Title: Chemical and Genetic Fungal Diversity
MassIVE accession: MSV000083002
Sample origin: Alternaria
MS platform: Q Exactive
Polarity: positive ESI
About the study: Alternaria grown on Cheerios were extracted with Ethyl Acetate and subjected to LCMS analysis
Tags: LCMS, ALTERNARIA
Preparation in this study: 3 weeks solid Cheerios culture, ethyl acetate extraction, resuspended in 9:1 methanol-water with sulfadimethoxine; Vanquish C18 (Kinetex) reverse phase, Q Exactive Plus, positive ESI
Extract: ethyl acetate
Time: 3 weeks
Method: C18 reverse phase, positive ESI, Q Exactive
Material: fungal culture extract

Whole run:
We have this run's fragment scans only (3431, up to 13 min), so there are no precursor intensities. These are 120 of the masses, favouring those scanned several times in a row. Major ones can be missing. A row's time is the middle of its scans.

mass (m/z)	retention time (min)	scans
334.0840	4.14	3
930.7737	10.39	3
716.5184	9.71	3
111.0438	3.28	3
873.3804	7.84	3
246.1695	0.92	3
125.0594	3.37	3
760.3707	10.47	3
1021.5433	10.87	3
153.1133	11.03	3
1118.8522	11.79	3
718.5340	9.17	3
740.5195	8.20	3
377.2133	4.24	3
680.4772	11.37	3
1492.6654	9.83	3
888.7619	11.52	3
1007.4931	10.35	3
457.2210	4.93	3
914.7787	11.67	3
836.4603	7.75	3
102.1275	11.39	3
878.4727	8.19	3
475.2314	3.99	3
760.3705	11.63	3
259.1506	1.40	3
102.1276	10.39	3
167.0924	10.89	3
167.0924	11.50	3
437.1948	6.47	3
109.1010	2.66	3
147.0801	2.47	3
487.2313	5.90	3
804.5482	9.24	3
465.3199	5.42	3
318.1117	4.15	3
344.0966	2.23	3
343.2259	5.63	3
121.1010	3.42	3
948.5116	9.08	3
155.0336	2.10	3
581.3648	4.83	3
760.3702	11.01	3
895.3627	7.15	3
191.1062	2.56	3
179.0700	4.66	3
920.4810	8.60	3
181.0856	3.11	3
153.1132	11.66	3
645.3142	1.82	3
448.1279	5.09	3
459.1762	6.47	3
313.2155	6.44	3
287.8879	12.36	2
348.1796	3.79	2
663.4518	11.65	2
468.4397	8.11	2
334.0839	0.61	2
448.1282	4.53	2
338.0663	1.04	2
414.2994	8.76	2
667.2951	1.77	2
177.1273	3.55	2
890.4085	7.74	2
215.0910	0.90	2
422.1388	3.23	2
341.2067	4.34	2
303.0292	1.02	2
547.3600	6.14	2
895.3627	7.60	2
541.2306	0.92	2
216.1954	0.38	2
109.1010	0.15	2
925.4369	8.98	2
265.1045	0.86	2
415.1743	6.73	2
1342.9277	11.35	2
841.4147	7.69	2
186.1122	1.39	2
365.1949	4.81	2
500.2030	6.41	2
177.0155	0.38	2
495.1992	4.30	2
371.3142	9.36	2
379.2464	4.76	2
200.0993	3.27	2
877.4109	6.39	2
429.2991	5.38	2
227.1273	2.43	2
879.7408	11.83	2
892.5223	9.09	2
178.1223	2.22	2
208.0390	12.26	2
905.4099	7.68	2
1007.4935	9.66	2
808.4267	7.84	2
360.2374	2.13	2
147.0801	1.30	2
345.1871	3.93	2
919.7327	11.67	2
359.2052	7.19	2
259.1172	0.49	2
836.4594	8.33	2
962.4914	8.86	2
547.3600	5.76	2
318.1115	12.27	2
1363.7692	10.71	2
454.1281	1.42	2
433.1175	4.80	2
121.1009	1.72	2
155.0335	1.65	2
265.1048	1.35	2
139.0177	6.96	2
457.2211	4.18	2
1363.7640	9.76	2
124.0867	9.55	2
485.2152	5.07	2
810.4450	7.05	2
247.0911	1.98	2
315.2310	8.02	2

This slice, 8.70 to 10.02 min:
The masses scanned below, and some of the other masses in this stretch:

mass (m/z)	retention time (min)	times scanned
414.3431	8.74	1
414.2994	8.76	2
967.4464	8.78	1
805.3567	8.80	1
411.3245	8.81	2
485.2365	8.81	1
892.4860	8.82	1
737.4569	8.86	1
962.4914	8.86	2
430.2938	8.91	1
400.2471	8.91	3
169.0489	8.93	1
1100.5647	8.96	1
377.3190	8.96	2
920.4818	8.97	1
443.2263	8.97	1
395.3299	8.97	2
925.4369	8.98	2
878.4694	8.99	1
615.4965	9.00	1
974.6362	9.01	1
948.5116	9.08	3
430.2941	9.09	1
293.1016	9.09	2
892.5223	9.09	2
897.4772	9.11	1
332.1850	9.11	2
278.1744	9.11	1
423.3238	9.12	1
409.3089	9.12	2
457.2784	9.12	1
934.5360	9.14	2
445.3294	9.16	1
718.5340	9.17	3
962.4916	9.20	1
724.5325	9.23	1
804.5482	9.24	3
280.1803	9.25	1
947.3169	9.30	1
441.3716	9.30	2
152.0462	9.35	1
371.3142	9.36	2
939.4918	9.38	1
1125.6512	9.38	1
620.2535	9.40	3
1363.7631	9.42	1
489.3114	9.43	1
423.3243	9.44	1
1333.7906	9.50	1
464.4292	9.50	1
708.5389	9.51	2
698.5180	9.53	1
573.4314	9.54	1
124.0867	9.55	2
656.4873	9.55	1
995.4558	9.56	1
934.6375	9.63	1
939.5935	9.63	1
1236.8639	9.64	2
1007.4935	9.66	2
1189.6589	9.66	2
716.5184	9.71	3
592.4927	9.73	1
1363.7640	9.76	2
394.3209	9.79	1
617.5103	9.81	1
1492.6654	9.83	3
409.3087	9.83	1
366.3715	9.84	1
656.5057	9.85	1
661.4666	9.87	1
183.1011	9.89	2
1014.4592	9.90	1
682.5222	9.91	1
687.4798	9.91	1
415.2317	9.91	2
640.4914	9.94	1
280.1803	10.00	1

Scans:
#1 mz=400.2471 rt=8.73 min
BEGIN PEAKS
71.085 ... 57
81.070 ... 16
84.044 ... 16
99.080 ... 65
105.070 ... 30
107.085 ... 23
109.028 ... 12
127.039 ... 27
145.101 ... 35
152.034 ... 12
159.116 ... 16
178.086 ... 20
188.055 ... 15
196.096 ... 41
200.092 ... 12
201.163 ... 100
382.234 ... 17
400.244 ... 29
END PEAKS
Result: C24H33NO4, [M+H]+: Altersetin or an isomer (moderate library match). CC=CC=CC1C=CC2CC(C)CCC2C1(C)C(O)=C1C(=O)C(C(C)O)N=C1O Ambiguous: CC=CC=CC1C=CC2CC(C)CCC2C1(C)C(=O)c1c(O)[nH]c(C(C)O)c1O fits too. (Organoheterocyclic compounds > Pyrrolines).
Assigned peaks: 400.244 = C24H34NO4+ (precursor); 201.163 = C15H21+; 196.096 = C10H14NO3+; 178.086 = C10H12NO2+; 159.116 = C12H15+; 152.034 = C7H6NO3+; 145.101 = C11H13+; 107.085 = C8H11+; 105.070 = C8H9+; 84.044 = C4H6NO+; 81.070 = C6H9+

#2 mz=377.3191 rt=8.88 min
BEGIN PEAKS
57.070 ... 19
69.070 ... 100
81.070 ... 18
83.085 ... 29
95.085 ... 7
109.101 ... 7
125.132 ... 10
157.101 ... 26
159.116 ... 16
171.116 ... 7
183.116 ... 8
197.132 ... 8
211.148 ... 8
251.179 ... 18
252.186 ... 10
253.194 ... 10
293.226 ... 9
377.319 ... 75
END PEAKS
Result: Ion formula C28H41+; adduct and structure open. Class: Steroids and steroid derivatives.
Assigned peaks: 377.319 = C28H41+ (precursor); 293.226 = C22H29+ loss of C6H12; 253.194 = C19H25+; 251.179 = C19H23+; 211.148 = C16H19+; 197.132 = C15H17+; 183.116 = C14H15+; 171.116 = C13H15+; 159.116 = C12H15+; 157.101 = C12H13+; 125.132 = C9H17+; 109.101 = C8H13+; 95.085 = C7H11+; 83.085 = C6H11+; 81.070 = C6H9+; 69.070 = C5H9+; 57.070 = C4H9+

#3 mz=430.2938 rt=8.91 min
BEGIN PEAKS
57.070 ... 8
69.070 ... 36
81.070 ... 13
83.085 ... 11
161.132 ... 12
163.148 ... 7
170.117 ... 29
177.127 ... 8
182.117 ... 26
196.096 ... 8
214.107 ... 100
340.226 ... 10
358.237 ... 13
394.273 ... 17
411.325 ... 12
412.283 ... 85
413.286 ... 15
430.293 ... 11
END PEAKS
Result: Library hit: CCC(C)c1c(O)c(C(=O)C2C3C(C)CC(C)CC3C=CC2C2(C)OC2C)c(O)n1C; C26H39NO4; [M+H]+.
Assigned peaks: 430.293 = C26H40NO4+ (precursor); 412.283 = C26H38NO3+ loss of H2O; 394.273 = C26H36NO2+ loss of 2 H2O; 358.237 = C22H32NO3+ from *C1C=CC2CC(C)CC(C)C2C1C(=O)c1c(O)c(C(C)CC)n(C)c1O; 340.226 = C22H30NO2+ loss of C4H10O2; 214.107 = C10H16NO4+; 196.096 = C10H14NO3+ from *C(=O)c1c(O)c(C(C)CC)n(C)c1O; 182.117 = C10H16NO2+; 170.117 = C9H16NO2+ from *c1c(O)c(C(C)CC)n(C)c1O; 163.148 = C12H19+; 161.132 = C12H17+; 81.070 = C6H9+; 69.070 = C5H9+; 57.070 = C4H9+ from *C(C)CC

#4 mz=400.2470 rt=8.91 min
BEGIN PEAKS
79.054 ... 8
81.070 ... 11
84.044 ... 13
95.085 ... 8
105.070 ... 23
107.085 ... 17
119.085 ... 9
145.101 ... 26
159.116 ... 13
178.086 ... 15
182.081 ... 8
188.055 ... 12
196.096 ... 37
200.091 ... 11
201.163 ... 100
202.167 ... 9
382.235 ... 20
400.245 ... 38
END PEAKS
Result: Level 3: C24H33NO4 | [M+H]+ | Altersetin or isomer | CC=CC=CC1C=CC2CC(C)CCC2C1(C)C(O)=C1C(=O)C(C(C)O)N=C1O The spectrum does not separate it from CC=CC=CC1C=CC2CC(C)CCC2C1(C)C(=O)c1c(O)[nH]c(C(C)O)c1O. Class: Pyrrolines.
Assigned peaks: 400.245 = C24H34NO4+ (precursor); 201.163 = C15H21+; 196.096 = C10H14NO3+; 182.081 = C9H12NO3+; 178.086 = C10H12NO2+; 159.116 = C12H15+; 145.101 = C11H13+; 119.085 = C9H11+; 107.085 = C8H11+; 105.070 = C8H9+; 95.085 = C7H11+; 84.044 = C4H6NO+; 81.070 = C6H9+; 79.054 = C6H7+

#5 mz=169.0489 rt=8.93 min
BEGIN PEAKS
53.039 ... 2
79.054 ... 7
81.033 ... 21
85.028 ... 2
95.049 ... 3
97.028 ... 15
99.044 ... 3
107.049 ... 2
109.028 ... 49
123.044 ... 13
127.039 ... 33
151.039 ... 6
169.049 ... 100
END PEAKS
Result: Ion formula C8H9O4+; adduct and structure open. May be an in-source fragment.
Assigned peaks: 169.049 = C8H9O4+ (precursor); 151.039 = C8H7O3+ loss of H2O; 127.039 = C6H7O3+ loss of C2H2O; 123.044 = C7H7O2+ loss of CH2O2; 109.028 = C6H5O2+ loss of C2H4O2; 107.049 = C7H7O+ loss of CH2O3; 99.044 = C5H7O2+ loss of C3H2O2; 97.028 = C5H5O2+ loss of C3H4O2; 95.049 = C6H7O+ loss of C2H2O3; 85.028 = C4H5O2+ loss of C4H4O2; 81.033 = C5H5O+ loss of C3H4O3; 79.054 = C6H7+ loss of C2H2O4; 53.039 = C4H5+

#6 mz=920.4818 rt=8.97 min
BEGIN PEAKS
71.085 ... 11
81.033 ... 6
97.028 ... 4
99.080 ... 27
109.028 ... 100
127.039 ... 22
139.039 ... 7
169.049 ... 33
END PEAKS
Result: Ion C44H74NO19+, likely [M+NH4]+ of C44H70O19; structure open. Class: Saccharolipids.
Assigned peaks: 169.049 = C8H9O4+; 139.039 = C7H7O3+; 127.039 = C6H7O3+; 109.028 = C6H5O2+; 99.080 = C6H11O+; 97.028 = C5H5O2+; 81.033 = C5H5O+; 71.085 = C5H11+

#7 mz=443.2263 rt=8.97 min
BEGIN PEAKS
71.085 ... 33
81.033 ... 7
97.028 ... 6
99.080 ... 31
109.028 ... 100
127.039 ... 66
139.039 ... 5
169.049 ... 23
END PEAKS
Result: Ion formula C22H35O9+; adduct and structure open.
Assigned peaks: 169.049 = C8H9O4+; 139.039 = C7H7O3+; 127.039 = C6H7O3+; 109.028 = C6H5O2+; 99.080 = C6H11O+; 97.028 = C5H5O2+; 81.033 = C5H5O+; 71.085 = C5H11+

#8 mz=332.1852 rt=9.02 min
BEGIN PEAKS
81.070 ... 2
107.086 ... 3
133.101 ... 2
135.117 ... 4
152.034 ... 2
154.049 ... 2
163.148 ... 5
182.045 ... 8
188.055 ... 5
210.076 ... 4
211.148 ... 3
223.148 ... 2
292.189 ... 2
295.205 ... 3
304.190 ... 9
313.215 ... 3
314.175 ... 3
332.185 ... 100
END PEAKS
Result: Ion formula C19H26NO4+; adduct and structure open.
Assigned peaks: 332.185 = C19H26NO4+ (precursor); 314.175 = C19H24NO3+ loss of H2O; 304.190 = C18H26NO3+ loss of CO; 223.148 = C17H19+; 211.148 = C16H19+; 210.076 = C10H12NO4+; 182.045 = C8H8NO4+; 163.148 = C12H19+; 154.049 = C7H8NO3+; 152.034 = C7H6NO3+; 135.117 = C10H15+; 133.101 = C10H13+; 107.086 = C8H11+; 81.070 = C6H9+

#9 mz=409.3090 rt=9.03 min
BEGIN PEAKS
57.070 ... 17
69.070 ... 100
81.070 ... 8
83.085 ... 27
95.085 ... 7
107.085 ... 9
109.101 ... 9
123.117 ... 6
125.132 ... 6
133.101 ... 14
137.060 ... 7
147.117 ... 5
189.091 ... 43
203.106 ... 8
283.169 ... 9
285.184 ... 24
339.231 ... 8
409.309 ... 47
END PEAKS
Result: Ion C28H41O2+, likely [M+H]+ of C28H40O2; structure open. Class: Steroids and steroid derivatives.
Assigned peaks: 409.309 = C28H41O2+ (precursor); 339.231 = C23H31O2+ loss of C5H10; 285.184 = C19H25O2+; 283.169 = C19H23O2+; 203.106 = C13H15O2+; 189.091 = C12H13O2+; 147.117 = C11H15+; 137.060 = C8H9O2+; 133.101 = C10H13+; 125.132 = C9H17+; 123.117 = C9H15+; 109.101 = C8H13+; 107.085 = C8H11+; 95.085 = C7H11+; 83.085 = C6H11+; 81.070 = C6H9+; 69.070 = C5H9+; 57.070 = C4H9+
Candidates for C28H40O2 [M+H]+, with the chance of each: ganodesterone, CC(C)C(C)C=CC(C)C1CCC2C3=CC(=O)C4=CC(=O)CCC4(C)C3CCC21C, p=14%; CC(C)C(C)C=CC(C)C1CCC2C3=C(CCC21C)C1(C)CCC(=O)CC1=CC3=O (in silico), p=10%; other, p=76%

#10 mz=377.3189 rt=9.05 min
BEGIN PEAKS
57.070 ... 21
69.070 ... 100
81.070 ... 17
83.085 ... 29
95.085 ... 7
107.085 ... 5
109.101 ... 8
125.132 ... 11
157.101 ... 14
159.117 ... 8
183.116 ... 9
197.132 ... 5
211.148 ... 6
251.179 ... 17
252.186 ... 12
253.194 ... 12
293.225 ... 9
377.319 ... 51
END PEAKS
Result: Ion formula C28H41+; adduct and structure open. Class: Steroids and steroid derivatives.
Assigned peaks: 377.319 = C28H41+ (precursor); 293.225 = C22H29+ loss of C6H12; 253.194 = C19H25+; 252.186 = C19H24+•; 251.179 = C19H23+; 211.148 = C16H19+; 197.132 = C15H17+; 183.116 = C14H15+; 159.117 = C12H15+; 157.101 = C12H13+; 125.132 = C9H17+; 109.101 = C8H13+; 107.085 = C8H11+; 95.085 = C7H11+; 83.085 = C6H11+; 81.070 = C6H9+; 69.070 = C5H9+; 57.070 = C4H9+

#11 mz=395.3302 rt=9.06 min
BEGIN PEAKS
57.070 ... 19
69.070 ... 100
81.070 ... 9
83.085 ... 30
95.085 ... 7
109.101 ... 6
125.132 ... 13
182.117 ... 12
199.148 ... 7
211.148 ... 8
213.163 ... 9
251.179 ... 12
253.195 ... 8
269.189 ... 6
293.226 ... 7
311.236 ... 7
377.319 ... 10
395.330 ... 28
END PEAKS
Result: Ion formula C28H43O+; adduct and structure open. Class: Steroids and steroid derivatives.
Assigned peaks: 395.330 = C28H43O+ (precursor); 377.319 = C28H41+ loss of H2O; 311.236 = C22H31O+ loss of C6H12; 293.226 = C22H29+; 269.189 = C19H25O+; 253.195 = C19H25+; 251.179 = C19H23+; 213.163 = C16H21+; 211.148 = C16H19+; 199.148 = C15H19+; 125.132 = C9H17+; 109.101 = C8H13+; 95.085 = C7H11+; 83.085 = C6H11+; 81.070 = C6H9+; 69.070 = C5H9+; 57.070 = C4H9+

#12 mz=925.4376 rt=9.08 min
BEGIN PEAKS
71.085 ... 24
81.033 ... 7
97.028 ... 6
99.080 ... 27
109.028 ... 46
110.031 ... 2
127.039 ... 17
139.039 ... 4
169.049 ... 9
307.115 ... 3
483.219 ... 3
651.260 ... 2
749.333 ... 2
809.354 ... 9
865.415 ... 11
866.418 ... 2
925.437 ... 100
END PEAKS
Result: Comes out with scan 6, and the two masses fit one molecule, C44H70O19, as [M+NH4]+ there and [M+Na]+ here. So this ion is probably C44H70NaO19+.
Assigned peaks: 925.437 = C44H70NaO19+ (precursor); 865.415 = C42H66NaO17+ loss of C2H4O2; 809.354 = C38H58NaO17+; 749.333 = C36H54NaO15+; 651.260 = C30H44NaO14+; 483.219 = C22H36NaO10+; 307.115 = C14H20NaO6+; 169.049 = C8H9O4+; 139.039 = C7H7O3+; 127.039 = C6H7O3+; 109.028 = C6H5O2+; 99.080 = C6H11O+; 97.028 = C5H5O2+; 81.033 = C5H5O+; 71.085 = C5H11+

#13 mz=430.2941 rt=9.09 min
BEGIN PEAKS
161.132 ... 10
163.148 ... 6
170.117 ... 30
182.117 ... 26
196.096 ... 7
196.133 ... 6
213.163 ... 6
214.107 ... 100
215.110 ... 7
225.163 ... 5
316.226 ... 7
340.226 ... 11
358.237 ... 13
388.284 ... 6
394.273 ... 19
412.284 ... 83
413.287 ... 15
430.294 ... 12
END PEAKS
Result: [M+H]+ of C26H39NO4; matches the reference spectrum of CCC(C)c1c(O)c(C(=O)C2C3C(C)CC(C)CC3C=CC2C2(C)OC2C)c(O)n1C.
Assigned peaks: 430.294 = C26H40NO4+ (precursor); 412.284 = C26H38NO3+ loss of H2O; 394.273 = C26H36NO2+ loss of 2 H2O; 388.284 = C24H38NO3+ loss of C2H2O; 358.237 = C22H32NO3+ from *C1C=CC2CC(C)CC(C)C2C1C(=O)c1c(O)c(C(C)CC)n(C)c1O; 340.226 = C22H30NO2+ loss of C4H10O2; 316.226 = C20H30NO2+; 225.163 = C17H21+; 214.107 = C10H16NO4+; 213.163 = C16H21+; 196.133 = C11H18NO2+; 196.096 = C10H14NO3+ from *C(=O)c1c(O)c(C(C)CC)n(C)c1O; 182.117 = C10H16NO2+; 170.117 = C9H16NO2+ from *c1c(O)c(C(C)CC)n(C)c1O; 163.148 = C12H19+; 161.132 = C12H17+

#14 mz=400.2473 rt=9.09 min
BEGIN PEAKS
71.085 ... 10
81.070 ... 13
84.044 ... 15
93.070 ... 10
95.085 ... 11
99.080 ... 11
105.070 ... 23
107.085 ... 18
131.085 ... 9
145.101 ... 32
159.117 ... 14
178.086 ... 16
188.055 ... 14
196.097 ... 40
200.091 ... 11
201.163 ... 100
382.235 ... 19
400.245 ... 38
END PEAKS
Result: [M+H]+ of C24H33NO4. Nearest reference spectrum Altersetin, CC=CC=CC1C=CC2CC(C)CCC2C1(C)C(O)=C1C(=O)C(C(C)O)N=C1O; the fit is partial, so an isomer is as likely. Ambiguous: CC=CC=CC1C=CC2CC(C)CCC2C1(C)C(=O)c1c(O)[nH]c(C(C)O)c1O fits too. Compound class: Organoheterocyclic compounds / Pyrrolines.
Assigned peaks: 400.245 = C24H34NO4+ (precursor); 201.163 = C15H21+; 196.097 = C10H14NO3+; 178.086 = C10H12NO2+; 159.117 = C12H15+; 145.101 = C11H13+; 131.085 = C10H11+; 107.085 = C8H11+; 105.070 = C8H9+; 95.085 = C7H11+; 93.070 = C7H9+; 84.044 = C4H6NO+; 81.070 = C6H9+

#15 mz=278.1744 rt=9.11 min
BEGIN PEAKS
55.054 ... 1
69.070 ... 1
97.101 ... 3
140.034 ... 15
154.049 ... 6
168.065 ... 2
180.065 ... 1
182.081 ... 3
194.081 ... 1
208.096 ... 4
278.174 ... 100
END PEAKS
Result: Ion C16H24NO3+, likely [M+H]+ of C16H23NO3; structure open.
Assigned peaks: 278.174 = C16H24NO3+ (precursor); 208.096 = C11H14NO3+ loss of C5H10; 194.081 = C10H12NO3+ loss of C6H12; 182.081 = C9H12NO3+ loss of C7H12; 180.065 = C9H10NO3+ loss of C7H14; 168.065 = C8H10NO3+; 154.049 = C7H8NO3+; 140.034 = C6H6NO3+; 97.101 = C7H13+; 69.070 = C5H9+; 55.054 = C4H7+
Candidates for C16H23NO3 [M+H]+, with the chance of each: Cordypyridone B, C=CC1(C)CC(C)CC(C)C1c1c(O)ccn(O)c1=O, p=33%; CC1CC(C)C2c3c(ccn(O)c3=O)OC(C)C2(C)C1, p=16%; C=CCC1CC(C)CC(C)C1c1c(O)ccn(O)c1=O, p=12%; Hypocrellutin A, CC1CC(C)C2c3c(ccn(O)c3=O)OC(C)(C1)C2C, p=10%; other, p=29%

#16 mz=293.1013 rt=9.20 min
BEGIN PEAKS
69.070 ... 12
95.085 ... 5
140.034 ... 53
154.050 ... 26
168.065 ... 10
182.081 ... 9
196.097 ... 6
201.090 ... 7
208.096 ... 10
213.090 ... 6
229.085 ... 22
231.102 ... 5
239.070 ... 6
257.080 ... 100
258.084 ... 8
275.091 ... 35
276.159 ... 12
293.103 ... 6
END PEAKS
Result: [M+H]+ of C15H16O6; a weak lead is Altenuene, COc1cc(O)c2c(c1)C1=CC(O)C(O)CC1(C)OC2=O or something close to it.
Assigned peaks: 293.103 = C15H17O6+ (precursor); 275.091 = C15H15O5+ loss of H2O; 257.080 = C15H13O4+ loss of 2 H2O; 239.070 = C15H11O3+ loss of 3 H2O; 231.102 = C14H15O3+ loss of CH2O3; 229.085 = C14H13O3+ loss of CH2O2 + H2O; 213.090 = C14H13O2+ loss of CH4O4; 201.090 = C13H13O2+ loss of C2H4O4; 95.085 = C7H11+; 69.070 = C5H9+
Candidates for C15H16O6 [M+H]+, with the chance of each: Altenuene, COc1cc(O)c2c(c1)C1=CC(O)C(O)CC1(C)OC2=O, p=49%; other, p=51%

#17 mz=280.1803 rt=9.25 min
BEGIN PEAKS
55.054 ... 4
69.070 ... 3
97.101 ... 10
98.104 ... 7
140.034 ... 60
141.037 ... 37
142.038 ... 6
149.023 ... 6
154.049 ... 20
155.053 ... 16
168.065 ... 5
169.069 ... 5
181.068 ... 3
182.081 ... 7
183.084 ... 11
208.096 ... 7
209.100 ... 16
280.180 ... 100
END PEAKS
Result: By mass alone: 97.101 C7H13+, 69.070 C5H9+, 55.054 C4H7+.

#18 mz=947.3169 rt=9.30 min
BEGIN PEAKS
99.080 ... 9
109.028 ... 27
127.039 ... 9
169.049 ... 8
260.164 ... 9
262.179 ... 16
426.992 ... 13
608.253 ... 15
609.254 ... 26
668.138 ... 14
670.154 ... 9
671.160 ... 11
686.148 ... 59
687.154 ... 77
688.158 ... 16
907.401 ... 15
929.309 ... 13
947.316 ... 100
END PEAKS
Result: By mass alone: 127.039 C6H7O3+, 109.028 C6H5O2+, 99.080 C6H11O+.

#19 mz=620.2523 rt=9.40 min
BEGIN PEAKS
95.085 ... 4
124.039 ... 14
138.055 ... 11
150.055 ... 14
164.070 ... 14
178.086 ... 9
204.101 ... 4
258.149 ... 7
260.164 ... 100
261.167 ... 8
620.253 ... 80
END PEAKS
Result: Candidate ion formulas, none certain: C27H42NO15+ 0.43. By mass alone: 138.055 C7H8NO2+, 124.039 C6H6NO2+.

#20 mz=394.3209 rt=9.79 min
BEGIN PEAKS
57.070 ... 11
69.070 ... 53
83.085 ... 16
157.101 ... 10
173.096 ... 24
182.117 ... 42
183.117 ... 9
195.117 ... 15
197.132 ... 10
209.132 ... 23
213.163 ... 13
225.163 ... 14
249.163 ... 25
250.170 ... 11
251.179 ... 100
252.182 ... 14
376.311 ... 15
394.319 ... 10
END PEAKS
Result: Precursor loses H2O to 376.311. By mass alone: 157.101 C12H13+, 83.085 C6H11+, 69.070 C5H9+, 57.070 C4H9+.

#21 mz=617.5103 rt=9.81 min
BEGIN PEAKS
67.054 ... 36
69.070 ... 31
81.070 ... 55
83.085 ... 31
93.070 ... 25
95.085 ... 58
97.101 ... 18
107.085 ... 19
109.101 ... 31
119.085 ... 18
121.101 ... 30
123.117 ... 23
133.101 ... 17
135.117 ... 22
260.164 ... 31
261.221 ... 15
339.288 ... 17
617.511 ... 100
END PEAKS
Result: Ion formula probably C39H69O5+.
Assigned peaks: 617.511 = C39H69O5+ (precursor); 339.288 = C21H39O3+; 261.221 = C18H29O+; 135.117 = C10H15+; 133.101 = C10H13+; 123.117 = C9H15+; 119.085 = C9H11+; 109.101 = C8H13+; 107.085 = C8H11+; 97.101 = C7H13+; 95.085 = C7H11+; 93.070 = C7H9+; 83.085 = C6H11+; 81.070 = C6H9+; 69.070 = C5H9+; 67.054 = C5H7+

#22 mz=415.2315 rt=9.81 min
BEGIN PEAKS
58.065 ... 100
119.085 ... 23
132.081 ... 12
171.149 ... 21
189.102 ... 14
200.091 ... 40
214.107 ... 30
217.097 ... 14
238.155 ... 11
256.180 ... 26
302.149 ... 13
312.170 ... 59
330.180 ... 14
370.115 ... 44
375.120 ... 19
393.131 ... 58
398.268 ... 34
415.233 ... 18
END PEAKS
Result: [M+H]+ of C22H30N4O4; a weak lead is Tentoxin, CC(C)CC1NC(=O)C(C)N(C)C(=O)CNC(=O)C(=Cc2ccccc2)N(C)C1=O or something close to it. Class: Carboxylic acids and derivatives.
Assigned peaks: 415.233 = C22H31N4O4+ (precursor); 330.180 = C18H24N3O3+ loss of C4H7NO; 312.170 = C18H22N3O2+; 302.149 = C16H20N3O3+; 256.180 = C16H22N3+; 238.155 = C12H20N3O2+; 217.097 = C12H13N2O2+; 214.107 = C10H16NO4+; 200.091 = C9H14NO4+; 189.102 = C11H13N2O+; 171.149 = C9H19N2O+; 132.081 = C9H10N+; 119.085 = C9H11+; 58.065 = C3H8N+

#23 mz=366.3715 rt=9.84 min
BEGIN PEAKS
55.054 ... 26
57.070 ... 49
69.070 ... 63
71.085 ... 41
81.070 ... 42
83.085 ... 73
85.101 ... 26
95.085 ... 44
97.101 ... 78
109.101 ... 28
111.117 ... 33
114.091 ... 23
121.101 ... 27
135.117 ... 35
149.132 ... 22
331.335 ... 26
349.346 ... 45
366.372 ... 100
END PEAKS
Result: Ion C24H48NO+, likely [M+H]+ of C24H47NO; structure open. Class: Fatty Acyls.
Assigned peaks: 366.372 = C24H48NO+ (precursor); 349.346 = C24H45O+ loss of NH3; 331.335 = C24H43+ loss of H2O + NH3; 149.132 = C11H17+; 135.117 = C10H15+; 114.091 = C6H12NO+; 111.117 = C8H15+; 109.101 = C8H13+; 97.101 = C7H13+; 95.085 = C7H11+; 85.101 = C6H13+; 83.085 = C6H11+; 81.070 = C6H9+; 71.085 = C5H11+; 69.070 = C5H9+; 57.070 = C4H9+; 55.054 = C4H7+

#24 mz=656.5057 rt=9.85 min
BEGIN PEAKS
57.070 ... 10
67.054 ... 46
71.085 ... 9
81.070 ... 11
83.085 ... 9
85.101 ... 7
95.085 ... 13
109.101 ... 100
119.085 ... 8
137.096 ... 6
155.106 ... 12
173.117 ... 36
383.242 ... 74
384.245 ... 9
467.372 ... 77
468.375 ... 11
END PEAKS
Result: Ion C37H70NO8+, likely [M+NH4]+ of C37H66O8; structure open. Class: Glycerolipids.
Assigned peaks: 467.372 = C28H51O5+; 383.242 = C21H35O6+; 173.117 = C9H17O3+; 155.106 = C9H15O2+; 137.096 = C9H13O+; 119.085 = C9H11+; 109.101 = C8H13+; 95.085 = C7H11+; 85.101 = C6H13+; 83.085 = C6H11+; 81.070 = C6H9+; 71.085 = C5H11+; 67.054 = C5H7+; 57.070 = C4H9+

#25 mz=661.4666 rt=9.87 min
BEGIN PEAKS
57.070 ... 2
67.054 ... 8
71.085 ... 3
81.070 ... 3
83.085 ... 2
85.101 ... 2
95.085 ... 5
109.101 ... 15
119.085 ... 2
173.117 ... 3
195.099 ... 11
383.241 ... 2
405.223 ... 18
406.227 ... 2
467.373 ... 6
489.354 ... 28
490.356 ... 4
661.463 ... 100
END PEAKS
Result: Ion formula probably C37H66NaO8+.
Assigned peaks: 661.463 = C37H66NaO8+ (precursor); 489.354 = C28H50NaO5+; 467.373 = C28H51O5+; 405.223 = C21H34NaO6+; 383.241 = C21H35O6+; 195.099 = C9H16NaO3+; 173.117 = C9H17O3+; 119.085 = C9H11+; 109.101 = C8H13+; 95.085 = C7H11+; 85.101 = C6H13+; 83.085 = C6H11+; 81.070 = C6H9+; 71.085 = C5H11+; 67.054 = C5H7+; 57.070 = C4H9+

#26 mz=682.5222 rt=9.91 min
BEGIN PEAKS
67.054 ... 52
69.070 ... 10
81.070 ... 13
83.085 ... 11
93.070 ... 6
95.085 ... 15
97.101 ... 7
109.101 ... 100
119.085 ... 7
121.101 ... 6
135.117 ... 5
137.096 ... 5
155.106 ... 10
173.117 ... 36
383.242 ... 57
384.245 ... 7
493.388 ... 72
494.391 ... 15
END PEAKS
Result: Ion formula probably C39H72NO8+.
Assigned peaks: 493.388 = C30H53O5+; 383.242 = C21H35O6+; 173.117 = C9H17O3+; 155.106 = C9H15O2+; 137.096 = C9H13O+; 135.117 = C10H15+; 119.085 = C9H11+; 109.101 = C8H13+; 97.101 = C7H13+; 95.085 = C7H11+; 93.070 = C7H9+; 83.085 = C6H11+; 81.070 = C6H9+; 69.070 = C5H9+; 67.054 = C5H7+

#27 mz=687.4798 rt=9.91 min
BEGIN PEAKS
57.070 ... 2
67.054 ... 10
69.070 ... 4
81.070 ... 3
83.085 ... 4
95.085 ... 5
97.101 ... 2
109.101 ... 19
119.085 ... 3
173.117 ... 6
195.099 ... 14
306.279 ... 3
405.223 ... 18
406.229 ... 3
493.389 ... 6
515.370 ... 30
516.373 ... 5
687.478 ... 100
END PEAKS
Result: Ion formula probably C39H68NaO8+.
Assigned peaks: 687.478 = C39H68NaO8+ (precursor); 515.370 = C30H52NaO5+; 493.389 = C30H53O5+; 405.223 = C21H34NaO6+; 195.099 = C9H16NaO3+; 173.117 = C9H17O3+; 119.085 = C9H11+; 109.101 = C8H13+; 97.101 = C7H13+; 95.085 = C7H11+; 83.085 = C6H11+; 81.070 = C6H9+; 69.070 = C5H9+; 67.054 = C5H7+; 57.070 = C4H9+

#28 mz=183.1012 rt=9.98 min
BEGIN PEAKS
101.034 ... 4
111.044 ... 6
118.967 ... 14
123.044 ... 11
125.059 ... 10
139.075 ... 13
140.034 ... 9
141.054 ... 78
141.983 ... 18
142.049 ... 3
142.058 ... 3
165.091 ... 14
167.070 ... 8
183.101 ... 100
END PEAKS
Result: Ion C10H15O3+, likely [M+H]+ of C10H14O3; structure open.
Assigned peaks: 183.101 = C10H15O3+ (precursor); 167.070 = C9H11O3+ loss of CH4; 165.091 = C10H13O2+ loss of H2O; 141.054 = C7H9O3+ loss of C3H6; 139.075 = C8H11O2+ loss of C2H4O; 125.059 = C7H9O2+ loss of C3H6O; 123.044 = C7H7O2+ loss of C3H8O; 111.044 = C6H7O2+ loss of C4H8O

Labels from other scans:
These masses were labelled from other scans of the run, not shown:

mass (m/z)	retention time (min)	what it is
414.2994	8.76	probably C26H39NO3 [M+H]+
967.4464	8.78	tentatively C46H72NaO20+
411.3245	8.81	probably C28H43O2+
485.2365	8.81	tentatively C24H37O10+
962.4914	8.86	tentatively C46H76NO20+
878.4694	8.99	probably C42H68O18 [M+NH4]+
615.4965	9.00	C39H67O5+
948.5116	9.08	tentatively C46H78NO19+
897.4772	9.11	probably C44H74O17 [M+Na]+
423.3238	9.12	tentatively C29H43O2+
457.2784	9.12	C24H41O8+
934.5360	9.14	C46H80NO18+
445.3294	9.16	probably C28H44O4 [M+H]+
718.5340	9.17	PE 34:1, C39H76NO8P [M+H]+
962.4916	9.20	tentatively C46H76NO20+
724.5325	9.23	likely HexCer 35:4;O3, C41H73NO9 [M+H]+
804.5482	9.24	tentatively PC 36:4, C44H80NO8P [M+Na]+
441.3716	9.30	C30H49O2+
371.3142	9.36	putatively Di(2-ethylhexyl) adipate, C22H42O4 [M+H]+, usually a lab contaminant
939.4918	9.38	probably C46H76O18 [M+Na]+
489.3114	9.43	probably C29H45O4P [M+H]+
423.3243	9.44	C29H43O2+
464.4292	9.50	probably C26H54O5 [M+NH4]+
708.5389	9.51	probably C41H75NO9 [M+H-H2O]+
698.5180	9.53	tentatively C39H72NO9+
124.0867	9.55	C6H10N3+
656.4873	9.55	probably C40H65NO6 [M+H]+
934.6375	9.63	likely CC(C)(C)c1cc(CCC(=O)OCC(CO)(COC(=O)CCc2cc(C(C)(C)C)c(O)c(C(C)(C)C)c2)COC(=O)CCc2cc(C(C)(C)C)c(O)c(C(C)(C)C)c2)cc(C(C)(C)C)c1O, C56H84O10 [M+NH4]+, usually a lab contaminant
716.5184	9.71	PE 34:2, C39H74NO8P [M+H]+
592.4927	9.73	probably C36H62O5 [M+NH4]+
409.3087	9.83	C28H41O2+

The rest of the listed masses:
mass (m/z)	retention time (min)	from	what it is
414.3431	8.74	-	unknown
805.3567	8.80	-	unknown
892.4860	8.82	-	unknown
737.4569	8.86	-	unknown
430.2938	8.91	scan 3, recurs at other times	putatively CCC(C)c1c(O)c(C(=O)C2C3C(C)CC(C)CC3C=CC2C2(C)OC2C)c(O)n1C, C26H39NO4 [M+H]+ (perhaps background, or a peak's tail)
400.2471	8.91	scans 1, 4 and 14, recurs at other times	tentatively Altersetin or an isomer, C24H33NO4 [M+H]+ (perhaps background, or a peak's tail)
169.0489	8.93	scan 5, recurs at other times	C8H9O4+ (perhaps background, or a peak's tail)
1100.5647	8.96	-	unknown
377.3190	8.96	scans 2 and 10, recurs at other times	C28H41+ (perhaps background, or a peak's tail)
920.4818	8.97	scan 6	probably C44H70O19 [M+NH4]+
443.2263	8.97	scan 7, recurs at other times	C22H35O9+ (perhaps background, or a peak's tail)
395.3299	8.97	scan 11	C28H43O+
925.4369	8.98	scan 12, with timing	probably [M+Na]+ of the molecule that gives 920.4818 (C44H70O19)
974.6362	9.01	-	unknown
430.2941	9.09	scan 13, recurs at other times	putatively CCC(C)c1c(O)c(C(=O)C2C3C(C)CC(C)CC3C=CC2C2(C)OC2C)c(O)n1C, C26H39NO4 [M+H]+ (perhaps background, or a peak's tail)
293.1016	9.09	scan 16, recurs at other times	tentatively Altenuene or an isomer, C15H16O6 [M+H]+ (perhaps background, or a peak's tail)
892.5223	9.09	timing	probably [M+NH4]+ of the molecule that gives 897.4772 (C44H74O17)
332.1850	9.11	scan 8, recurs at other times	C19H26NO4+ (perhaps background, or a peak's tail)
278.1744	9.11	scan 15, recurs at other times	probably C16H23NO3 [M+H]+ (perhaps background, or a peak's tail)
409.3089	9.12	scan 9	probably C28H40O2 [M+H]+
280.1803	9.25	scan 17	unknown
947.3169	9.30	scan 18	unknown
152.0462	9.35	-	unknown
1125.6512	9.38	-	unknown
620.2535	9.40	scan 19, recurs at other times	unknown (perhaps background, or a peak's tail)
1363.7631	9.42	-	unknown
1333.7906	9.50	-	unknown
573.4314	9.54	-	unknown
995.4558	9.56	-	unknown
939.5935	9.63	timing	probably [M+Na]+ of the molecule that gives 934.6375 (C56H84O10), usually a lab contaminant
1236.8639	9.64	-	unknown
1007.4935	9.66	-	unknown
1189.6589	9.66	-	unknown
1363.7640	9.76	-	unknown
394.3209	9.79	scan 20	unknown
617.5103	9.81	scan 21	tentatively C39H69O5+
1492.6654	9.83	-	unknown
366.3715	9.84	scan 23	probably C24H47NO [M+H]+
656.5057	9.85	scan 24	probably C37H66O8 [M+NH4]+
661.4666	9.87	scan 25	tentatively C37H66NaO8+
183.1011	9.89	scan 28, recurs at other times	probably C10H14O3 [M+H]+ (perhaps background, or a peak's tail)
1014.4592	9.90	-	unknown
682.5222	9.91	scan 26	tentatively C39H72NO8+
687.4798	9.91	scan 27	tentatively C39H68NaO8+
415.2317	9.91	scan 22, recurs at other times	tentatively Tentoxin or an isomer, C22H30N4O4 [M+H]+ (perhaps background, or a peak's tail)
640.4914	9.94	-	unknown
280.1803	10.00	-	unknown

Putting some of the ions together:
- At 8.97 min, 2 masses probably come from one molecule, C44H70O19: 920.4818 [M+NH4]+ and 925.4369 [M+Na]+.
- At 9.11 min, 2 masses probably come from one molecule, C44H74O17: 897.4772 [M+Na]+ and 892.5223 [M+NH4]+.
- At 9.63 min, 2 masses probably come from one molecule, likely CC(C)(C)c1cc(CCC(=O)OCC(CO)(COC(=O)CCc2cc(C(C)(C)C)c(O)c(C(C)(C)C)c2)COC(=O)CCc2cc(C(C)(C)C)c(O)c(C(C)(C)C)c2)cc(C(C)(C)C)c1O (C56H84O10), usually a lab contaminant: 934.6375 [M+NH4]+ and 939.5935 [M+Na]+.